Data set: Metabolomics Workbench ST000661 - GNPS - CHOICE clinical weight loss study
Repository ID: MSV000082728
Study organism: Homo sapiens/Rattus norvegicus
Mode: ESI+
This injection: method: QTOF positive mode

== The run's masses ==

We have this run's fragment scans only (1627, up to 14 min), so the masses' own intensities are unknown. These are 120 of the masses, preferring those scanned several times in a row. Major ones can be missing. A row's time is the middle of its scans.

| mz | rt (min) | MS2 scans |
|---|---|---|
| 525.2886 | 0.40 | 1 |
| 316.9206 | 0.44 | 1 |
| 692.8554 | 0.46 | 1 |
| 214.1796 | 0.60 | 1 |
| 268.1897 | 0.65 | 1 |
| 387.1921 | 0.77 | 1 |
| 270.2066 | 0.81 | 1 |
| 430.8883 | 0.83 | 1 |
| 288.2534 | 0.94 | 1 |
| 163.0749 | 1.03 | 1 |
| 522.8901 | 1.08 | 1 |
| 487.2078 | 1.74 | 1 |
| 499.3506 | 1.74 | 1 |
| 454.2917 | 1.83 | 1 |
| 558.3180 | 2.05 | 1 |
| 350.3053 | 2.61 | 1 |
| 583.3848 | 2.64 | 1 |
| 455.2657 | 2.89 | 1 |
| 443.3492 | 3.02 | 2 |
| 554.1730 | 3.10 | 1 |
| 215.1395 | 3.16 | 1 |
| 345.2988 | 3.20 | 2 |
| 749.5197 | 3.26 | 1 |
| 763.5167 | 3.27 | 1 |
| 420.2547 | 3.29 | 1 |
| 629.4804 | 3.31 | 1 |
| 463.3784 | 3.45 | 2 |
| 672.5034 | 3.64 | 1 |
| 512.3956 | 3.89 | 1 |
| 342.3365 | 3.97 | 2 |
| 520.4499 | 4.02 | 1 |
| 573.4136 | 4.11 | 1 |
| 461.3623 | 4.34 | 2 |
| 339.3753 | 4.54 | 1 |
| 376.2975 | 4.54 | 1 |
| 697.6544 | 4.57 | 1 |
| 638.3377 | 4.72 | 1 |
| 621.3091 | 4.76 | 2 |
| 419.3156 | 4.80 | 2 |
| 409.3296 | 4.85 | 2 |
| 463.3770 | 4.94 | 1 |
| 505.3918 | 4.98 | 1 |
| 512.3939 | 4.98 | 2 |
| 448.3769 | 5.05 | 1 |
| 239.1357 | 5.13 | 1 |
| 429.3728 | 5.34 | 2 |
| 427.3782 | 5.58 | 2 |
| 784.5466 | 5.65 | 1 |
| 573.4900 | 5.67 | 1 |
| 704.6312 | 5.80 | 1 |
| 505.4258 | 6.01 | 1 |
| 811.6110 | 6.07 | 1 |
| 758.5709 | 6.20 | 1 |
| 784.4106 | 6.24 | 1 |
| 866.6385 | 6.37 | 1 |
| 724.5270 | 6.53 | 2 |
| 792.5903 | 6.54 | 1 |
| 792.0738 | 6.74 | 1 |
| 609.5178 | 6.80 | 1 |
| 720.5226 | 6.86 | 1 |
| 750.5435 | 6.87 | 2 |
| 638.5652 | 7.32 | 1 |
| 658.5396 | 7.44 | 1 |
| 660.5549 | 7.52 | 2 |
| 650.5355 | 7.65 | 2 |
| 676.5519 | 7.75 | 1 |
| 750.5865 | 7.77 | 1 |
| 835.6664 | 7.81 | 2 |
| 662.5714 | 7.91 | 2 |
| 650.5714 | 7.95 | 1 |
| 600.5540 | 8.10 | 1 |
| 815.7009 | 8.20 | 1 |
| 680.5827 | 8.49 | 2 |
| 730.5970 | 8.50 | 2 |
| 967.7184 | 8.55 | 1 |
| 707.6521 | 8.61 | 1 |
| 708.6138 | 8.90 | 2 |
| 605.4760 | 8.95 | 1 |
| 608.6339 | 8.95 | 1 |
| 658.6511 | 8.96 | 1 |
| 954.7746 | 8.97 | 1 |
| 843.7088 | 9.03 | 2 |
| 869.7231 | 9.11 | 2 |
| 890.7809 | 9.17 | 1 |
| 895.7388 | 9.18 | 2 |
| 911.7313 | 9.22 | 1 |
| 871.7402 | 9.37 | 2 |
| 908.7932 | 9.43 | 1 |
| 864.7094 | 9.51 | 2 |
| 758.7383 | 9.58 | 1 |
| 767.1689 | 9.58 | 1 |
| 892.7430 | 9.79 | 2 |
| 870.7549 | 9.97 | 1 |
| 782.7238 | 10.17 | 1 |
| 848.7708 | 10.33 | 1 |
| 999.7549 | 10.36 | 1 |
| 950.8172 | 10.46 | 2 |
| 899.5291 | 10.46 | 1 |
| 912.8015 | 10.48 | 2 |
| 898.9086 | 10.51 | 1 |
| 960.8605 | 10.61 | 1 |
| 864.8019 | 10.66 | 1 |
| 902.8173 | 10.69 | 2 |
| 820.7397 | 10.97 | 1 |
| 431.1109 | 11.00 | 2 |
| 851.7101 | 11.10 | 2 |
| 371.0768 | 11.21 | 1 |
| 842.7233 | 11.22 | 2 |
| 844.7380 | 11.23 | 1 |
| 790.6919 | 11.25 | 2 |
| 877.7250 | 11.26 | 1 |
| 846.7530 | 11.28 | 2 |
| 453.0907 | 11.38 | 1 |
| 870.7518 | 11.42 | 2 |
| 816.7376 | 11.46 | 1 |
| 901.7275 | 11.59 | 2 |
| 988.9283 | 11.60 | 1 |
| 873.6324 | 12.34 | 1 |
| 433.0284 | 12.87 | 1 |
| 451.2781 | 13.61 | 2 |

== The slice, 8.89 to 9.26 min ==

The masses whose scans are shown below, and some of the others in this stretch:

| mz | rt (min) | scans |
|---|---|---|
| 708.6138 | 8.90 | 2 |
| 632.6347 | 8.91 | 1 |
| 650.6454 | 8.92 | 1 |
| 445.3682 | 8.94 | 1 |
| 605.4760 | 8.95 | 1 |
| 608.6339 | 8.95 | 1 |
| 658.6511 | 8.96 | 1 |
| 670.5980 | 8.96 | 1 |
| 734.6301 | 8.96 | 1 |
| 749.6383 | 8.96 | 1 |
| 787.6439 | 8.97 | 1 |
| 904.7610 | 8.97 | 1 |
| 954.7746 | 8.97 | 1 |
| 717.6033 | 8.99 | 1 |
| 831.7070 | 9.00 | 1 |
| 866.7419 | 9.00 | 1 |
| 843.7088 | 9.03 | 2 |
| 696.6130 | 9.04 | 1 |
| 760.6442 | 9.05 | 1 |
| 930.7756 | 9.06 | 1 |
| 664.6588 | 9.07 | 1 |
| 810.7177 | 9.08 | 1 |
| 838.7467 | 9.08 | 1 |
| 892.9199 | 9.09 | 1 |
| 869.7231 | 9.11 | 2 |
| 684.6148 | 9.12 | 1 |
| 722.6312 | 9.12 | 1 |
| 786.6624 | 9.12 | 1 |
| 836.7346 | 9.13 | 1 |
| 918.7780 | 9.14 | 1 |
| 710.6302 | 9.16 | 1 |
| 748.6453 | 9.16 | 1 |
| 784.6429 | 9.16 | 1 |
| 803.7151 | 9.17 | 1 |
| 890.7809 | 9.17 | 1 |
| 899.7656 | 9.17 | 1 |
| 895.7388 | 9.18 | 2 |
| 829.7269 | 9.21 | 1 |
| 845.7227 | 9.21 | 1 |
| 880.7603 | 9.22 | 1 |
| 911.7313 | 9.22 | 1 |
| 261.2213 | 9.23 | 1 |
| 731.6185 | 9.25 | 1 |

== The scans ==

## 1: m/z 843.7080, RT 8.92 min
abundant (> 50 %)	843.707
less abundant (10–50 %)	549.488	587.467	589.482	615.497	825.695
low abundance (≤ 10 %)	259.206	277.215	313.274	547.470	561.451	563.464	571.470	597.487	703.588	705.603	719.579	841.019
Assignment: Mass differences fit H2O to 825.695. Best ion formula, uncertain: C53H95O7+. This ion alone may not settle the call.

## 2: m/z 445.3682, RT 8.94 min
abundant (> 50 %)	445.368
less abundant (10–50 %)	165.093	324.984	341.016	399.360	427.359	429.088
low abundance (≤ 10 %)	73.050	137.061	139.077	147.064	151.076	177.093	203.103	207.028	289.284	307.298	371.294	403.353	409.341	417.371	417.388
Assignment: Reads as siloxane background ion.

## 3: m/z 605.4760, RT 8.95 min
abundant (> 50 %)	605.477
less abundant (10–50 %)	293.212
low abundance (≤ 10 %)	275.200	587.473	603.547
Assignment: Fragment formulas: 293.212 C18H29O3+, 275.200 C18H27O2+. Best ion formula, uncertain: C37H65O6+.

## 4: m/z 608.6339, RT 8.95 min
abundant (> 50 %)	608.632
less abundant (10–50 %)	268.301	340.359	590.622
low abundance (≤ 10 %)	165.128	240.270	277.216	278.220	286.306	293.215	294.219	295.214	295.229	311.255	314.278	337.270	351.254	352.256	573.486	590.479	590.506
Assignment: Mass differences fit H2O to 590.622. Likely formula C40H81NO2 ([M+H]+, ion C40H82NO2+). Class: Fatty Acyls. This scan alone may not settle the call.

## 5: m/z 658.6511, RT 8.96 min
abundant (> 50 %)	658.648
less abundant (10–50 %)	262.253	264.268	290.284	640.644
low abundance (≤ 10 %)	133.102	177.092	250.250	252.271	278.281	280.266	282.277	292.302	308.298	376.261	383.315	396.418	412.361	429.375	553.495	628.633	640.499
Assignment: Fragment formulas: 640.644 C44H82NO+, 290.284 C20H36N+, 264.268 C18H34N+, 262.253 C18H32N+. [M+H-H2O]+ of Cer 44:2;O2, C44H85NO3 (rule-based lipid annotation).

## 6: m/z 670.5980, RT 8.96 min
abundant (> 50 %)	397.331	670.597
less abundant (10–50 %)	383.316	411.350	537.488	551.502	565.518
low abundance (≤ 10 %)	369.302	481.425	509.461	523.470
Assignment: Assigned ions: 565.518 C36H69O4+, 551.502 C35H67O4+, 397.331 C24H45O4+, 383.316 C23H43O4+. Level 3: TG 37:0 | C40H76O6 | [M+NH4]+. Sum composition; the individual chains are not resolved.

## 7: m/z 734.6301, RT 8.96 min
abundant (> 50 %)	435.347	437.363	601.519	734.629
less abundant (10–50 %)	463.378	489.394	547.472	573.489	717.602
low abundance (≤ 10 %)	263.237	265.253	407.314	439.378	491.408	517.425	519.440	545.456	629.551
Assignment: Fragments: 601.519 C39H69O4+, 437.363 C27H49O4+, 435.347 C27H47O4+. Lipid: TG 42:3 (C45H80O6, [M+NH4]+). Only the total of carbons and double bonds is known.

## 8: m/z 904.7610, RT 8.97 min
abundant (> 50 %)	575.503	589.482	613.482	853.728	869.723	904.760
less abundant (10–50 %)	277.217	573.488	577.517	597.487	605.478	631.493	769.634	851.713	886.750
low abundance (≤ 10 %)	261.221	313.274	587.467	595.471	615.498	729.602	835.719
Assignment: Composition C55H102NO8+; not identified further. Class: Glycerolipids.

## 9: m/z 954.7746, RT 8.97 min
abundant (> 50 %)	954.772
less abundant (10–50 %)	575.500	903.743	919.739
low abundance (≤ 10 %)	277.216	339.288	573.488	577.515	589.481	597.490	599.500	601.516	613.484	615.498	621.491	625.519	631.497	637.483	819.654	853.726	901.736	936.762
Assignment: Mass differences fit H2O to 936.762, H2O + NH3 to 919.739. Peaks explained: 936.762 C59H102NO7+, 919.739 C59H99O7+, 625.519 C41H69O4+, 615.498 C39H67O5+. Best ion formula, uncertain: C59H104NO8+.

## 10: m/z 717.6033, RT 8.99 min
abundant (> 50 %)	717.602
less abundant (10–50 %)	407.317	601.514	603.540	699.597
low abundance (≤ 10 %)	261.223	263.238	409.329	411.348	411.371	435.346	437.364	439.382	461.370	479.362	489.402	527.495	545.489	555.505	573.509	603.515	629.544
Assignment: Elutes with scan 7, and the two masses fit one molecule, C45H80O6, as [M+NH4]+ there and [M+H]+ here. The ion is then C45H81O6+.

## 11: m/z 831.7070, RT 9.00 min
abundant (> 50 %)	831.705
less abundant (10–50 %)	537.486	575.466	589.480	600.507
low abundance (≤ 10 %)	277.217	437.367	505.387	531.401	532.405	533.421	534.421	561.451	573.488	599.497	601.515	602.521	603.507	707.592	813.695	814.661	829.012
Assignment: Mass differences fit H2O to 813.695. Best ion formula, uncertain: C52H95O7+. This ion alone may not settle the call.

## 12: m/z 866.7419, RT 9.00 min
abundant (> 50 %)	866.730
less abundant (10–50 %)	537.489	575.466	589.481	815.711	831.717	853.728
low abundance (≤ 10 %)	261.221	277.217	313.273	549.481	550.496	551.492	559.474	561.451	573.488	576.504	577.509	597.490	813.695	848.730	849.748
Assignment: Mass differences fit H2O to 848.730. Fragment formulas: 848.730 C52H98NO7+, 813.695 C52H93O6+, 537.489 C34H65O4+, 313.273 C19H37O3+, 277.217 C18H29O2+, 261.221 C18H29O+. Best ion formula, uncertain: C52H100NO8+.

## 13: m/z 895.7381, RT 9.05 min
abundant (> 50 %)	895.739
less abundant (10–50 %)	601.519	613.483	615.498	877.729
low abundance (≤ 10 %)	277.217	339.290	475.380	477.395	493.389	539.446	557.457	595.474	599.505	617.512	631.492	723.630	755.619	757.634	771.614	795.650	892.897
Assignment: Mass differences fit H2O to 877.729. Assigned ions: 877.729 C57H97O6+, 615.498 C39H67O5+, 613.483 C39H65O5+. Best ion formula, uncertain: C57H99O7+.

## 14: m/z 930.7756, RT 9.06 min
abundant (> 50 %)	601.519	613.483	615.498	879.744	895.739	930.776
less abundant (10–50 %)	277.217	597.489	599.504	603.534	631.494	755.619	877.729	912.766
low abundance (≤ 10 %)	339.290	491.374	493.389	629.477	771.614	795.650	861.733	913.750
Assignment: Mass differences fit H2O to 912.766, H2O + NH3 to 895.739. Fragment formulas: 895.739 C57H99O7+, 613.483 C39H65O5+, 601.519 C39H69O4+. Composition C57H104NO8+; not identified further. Class: Glycerolipids.

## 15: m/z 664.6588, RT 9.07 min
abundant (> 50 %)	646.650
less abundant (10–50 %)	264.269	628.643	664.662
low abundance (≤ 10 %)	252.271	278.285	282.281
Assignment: Assigned product ions: 646.650 C43H84NO2+, 628.643 C43H82NO+, 282.281 C18H36NO+, 264.269 C18H34N+. ceramide; Cer 18:1;O2/25:0; C43H85NO3; [M+H]+. Double-bond positions are not determined.

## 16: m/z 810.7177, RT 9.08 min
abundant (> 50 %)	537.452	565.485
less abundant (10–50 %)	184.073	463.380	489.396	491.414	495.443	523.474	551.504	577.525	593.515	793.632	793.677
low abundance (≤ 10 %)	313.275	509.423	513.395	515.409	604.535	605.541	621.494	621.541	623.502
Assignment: No confident formula. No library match. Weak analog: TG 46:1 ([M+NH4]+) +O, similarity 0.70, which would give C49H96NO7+.

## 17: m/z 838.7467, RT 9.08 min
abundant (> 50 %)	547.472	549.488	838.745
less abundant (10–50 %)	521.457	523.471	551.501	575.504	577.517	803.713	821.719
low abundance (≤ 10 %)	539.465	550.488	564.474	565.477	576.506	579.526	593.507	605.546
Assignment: Mass differences fit NH3 to 821.719, H2O + NH3 to 803.713. Assigned product ions: 577.517 C37H69O4+, 549.488 C35H65O4+, 523.471 C33H63O4+. Likely formula C51H96O7 ([M+NH4]+, ion C51H100NO7+). Class: Glycerolipids.

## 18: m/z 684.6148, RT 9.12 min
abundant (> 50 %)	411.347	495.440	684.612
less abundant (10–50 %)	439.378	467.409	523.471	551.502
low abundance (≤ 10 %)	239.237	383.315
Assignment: Fragments: 495.440 C31H59O4+, 411.347 C25H47O4+. Level 3: TG 38:0 | C41H78O6 | [M+NH4]+.

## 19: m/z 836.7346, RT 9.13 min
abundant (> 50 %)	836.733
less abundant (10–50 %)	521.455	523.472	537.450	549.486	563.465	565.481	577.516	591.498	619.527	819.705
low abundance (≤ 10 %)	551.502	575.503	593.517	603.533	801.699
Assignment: Fragments: 619.527 C39H71O5+, 591.498 C37H67O5+, 565.481 C35H65O5+, 563.465 C35H63O5+, 549.486 C35H65O4+, 537.450 C33H61O5+. Likely formula C51H94O7 ([M+NH4]+, ion C51H98NO7+). Class: Glycerolipids.

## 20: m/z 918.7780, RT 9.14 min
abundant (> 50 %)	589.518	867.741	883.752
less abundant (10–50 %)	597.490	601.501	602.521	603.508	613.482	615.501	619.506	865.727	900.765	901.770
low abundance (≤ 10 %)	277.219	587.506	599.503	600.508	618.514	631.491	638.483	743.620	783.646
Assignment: Mass differences fit H2O to 900.765. Assigned ions: 865.727 C56H97O6+, 601.501 C35H69O7+, 589.518 C38H69O4+. Best ion formula, uncertain: C56H104NO8+.

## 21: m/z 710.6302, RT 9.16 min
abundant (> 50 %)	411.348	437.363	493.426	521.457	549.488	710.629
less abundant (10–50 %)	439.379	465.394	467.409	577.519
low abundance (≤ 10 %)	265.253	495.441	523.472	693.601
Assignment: Fragment formulas: 521.457 C33H61O4+, 437.363 C27H49O4+, 411.348 C25H47O4+. [M+NH4]+ of TG 40:1, C43H80O6 (rule-based lipid annotation).

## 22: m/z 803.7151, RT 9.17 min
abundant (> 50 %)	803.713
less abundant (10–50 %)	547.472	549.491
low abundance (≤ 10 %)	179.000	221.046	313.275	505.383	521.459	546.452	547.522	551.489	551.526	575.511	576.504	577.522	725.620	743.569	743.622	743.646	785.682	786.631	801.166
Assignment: Peaks explained: 577.522 C37H69O4+, 549.491 C35H65O4+, 547.472 C35H63O4+, 521.459 C33H61O4+, 313.275 C19H37O3+. Likely formula C51H94O6 ([M+H]+, ion C51H95O6+). Class: Glycerolipids.

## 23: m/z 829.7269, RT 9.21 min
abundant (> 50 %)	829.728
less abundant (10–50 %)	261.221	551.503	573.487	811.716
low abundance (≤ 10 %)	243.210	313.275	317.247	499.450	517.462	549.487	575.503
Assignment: Peaks explained: 811.716 C53H95O5+, 573.487 C37H65O4+, 551.503 C35H67O4+, 261.221 C18H29O+. Likely formula C53H96O6 ([M+H]+, ion C53H97O6+).

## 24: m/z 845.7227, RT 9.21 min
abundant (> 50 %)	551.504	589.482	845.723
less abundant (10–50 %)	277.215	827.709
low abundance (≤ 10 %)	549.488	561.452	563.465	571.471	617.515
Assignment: Mass differences fit H2O to 827.709. Peaks explained: 827.709 C53H95O6+, 589.482 C37H65O5+, 551.504 C35H67O4+, 277.215 C18H29O2+. Best ion formula, uncertain: C53H97O7+.

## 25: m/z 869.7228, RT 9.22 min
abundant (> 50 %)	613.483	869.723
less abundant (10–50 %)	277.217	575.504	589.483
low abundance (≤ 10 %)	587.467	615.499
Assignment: Fragment formulas: 615.499 C39H67O5+, 613.483 C39H65O5+, 589.483 C37H65O5+, 587.467 C37H63O5+, 575.504 C37H67O4+, 277.217 C18H29O2+. Best ion formula, uncertain: C55H97O7+.

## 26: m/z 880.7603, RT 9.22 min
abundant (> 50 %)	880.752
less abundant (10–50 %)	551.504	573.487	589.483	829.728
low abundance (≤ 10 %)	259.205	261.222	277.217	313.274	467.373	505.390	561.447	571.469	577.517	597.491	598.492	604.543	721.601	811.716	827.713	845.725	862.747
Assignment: Mass differences fit H2O to 862.747, H2O + NH3 to 845.725. No confident formula. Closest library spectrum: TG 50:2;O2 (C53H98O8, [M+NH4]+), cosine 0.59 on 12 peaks; too weak to name it.

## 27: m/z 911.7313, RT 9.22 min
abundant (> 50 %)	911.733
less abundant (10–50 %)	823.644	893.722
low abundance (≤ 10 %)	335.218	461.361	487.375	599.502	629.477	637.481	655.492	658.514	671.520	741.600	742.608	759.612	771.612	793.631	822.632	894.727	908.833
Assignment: Mass differences fit H2O to 893.722. Peaks explained: 893.722 C55H98NaO7+, 823.644 C50H88NaO7+. Best ion formula, uncertain: C55H100NaO8+.

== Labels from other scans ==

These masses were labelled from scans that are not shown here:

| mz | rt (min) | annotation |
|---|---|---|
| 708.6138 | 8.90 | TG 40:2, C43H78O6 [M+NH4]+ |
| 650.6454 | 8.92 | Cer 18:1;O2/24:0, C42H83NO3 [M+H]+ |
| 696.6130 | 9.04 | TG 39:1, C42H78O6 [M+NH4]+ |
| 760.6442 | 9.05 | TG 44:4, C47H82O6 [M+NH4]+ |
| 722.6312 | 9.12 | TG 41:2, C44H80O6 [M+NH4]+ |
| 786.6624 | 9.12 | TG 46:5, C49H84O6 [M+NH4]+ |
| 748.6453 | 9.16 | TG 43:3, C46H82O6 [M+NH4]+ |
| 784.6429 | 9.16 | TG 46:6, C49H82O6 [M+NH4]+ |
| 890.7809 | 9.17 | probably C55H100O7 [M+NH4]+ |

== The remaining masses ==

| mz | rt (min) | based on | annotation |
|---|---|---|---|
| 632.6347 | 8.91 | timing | probably [M+H-H2O]+ of the molecule that gives 650.6454 (Cer 18:1;O2/24:0) |
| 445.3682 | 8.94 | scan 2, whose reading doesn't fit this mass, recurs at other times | unlabelled (perhaps background, or a peak's tail) |
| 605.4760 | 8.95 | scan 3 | tentatively C37H65O6+ |
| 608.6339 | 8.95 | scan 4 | probably C40H81NO2 [M+H]+ |
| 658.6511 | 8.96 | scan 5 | Cer 44:2;O2, C44H85NO3 [M+H-H2O]+ |
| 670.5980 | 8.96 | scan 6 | TG 37:0, C40H76O6 [M+NH4]+ |
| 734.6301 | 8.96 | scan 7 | TG 42:3, C45H80O6 [M+NH4]+ |
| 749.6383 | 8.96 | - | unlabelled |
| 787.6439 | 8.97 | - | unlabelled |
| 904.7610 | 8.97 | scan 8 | C55H102NO8+ |
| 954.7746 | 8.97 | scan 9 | tentatively C59H104NO8+ |
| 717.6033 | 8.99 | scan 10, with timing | probably [M+H]+ of the molecule that gives 734.6301 (TG 42:3) |
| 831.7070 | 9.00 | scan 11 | tentatively C52H95O7+ |
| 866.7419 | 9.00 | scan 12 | tentatively C52H100NO8+ |
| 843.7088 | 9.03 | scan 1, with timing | tentatively C53H95O7+, though it may just be [M+Na]+ of the molecule that gives 838.7467 (C51H96O7) |
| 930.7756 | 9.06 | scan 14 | C57H104NO8+ |
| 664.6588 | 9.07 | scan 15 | Cer 18:1;O2/25:0, C43H85NO3 [M+H]+ |
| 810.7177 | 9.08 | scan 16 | unlabelled |
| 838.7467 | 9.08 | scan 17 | probably C51H96O7 [M+NH4]+ |
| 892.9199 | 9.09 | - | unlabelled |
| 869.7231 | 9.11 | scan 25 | tentatively C55H97O7+ |
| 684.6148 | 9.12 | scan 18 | TG 38:0, C41H78O6 [M+NH4]+ |
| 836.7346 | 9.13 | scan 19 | probably C51H94O7 [M+NH4]+ |
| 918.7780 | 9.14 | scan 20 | tentatively C56H104NO8+ |
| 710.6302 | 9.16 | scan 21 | TG 40:1, C43H80O6 [M+NH4]+ |
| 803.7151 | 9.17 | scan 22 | probably C51H94O6 [M+H]+ |
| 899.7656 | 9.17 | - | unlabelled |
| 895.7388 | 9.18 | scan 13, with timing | tentatively C57H99O7+, though it may just be [M+Na]+ of the molecule that gives 890.7809 (C55H100O7) |
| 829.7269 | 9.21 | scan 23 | probably C53H96O6 [M+H]+ |
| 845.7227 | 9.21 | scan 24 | tentatively C53H97O7+ |
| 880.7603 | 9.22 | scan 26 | unlabelled |
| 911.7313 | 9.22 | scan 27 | tentatively C55H100NaO8+ |
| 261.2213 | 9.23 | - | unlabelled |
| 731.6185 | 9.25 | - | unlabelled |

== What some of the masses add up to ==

- At 8.92 min, 2 masses probably come from one molecule, Cer 18:1;O2/24:0 (C42H83NO3): 650.6454 [M+H]+ and 632.6347 [M+H-H2O]+.
- At 8.96 min, 2 masses probably come from one molecule, TG 42:3 (C45H80O6): 734.6301 [M+NH4]+ and 717.6033 [M+H]+.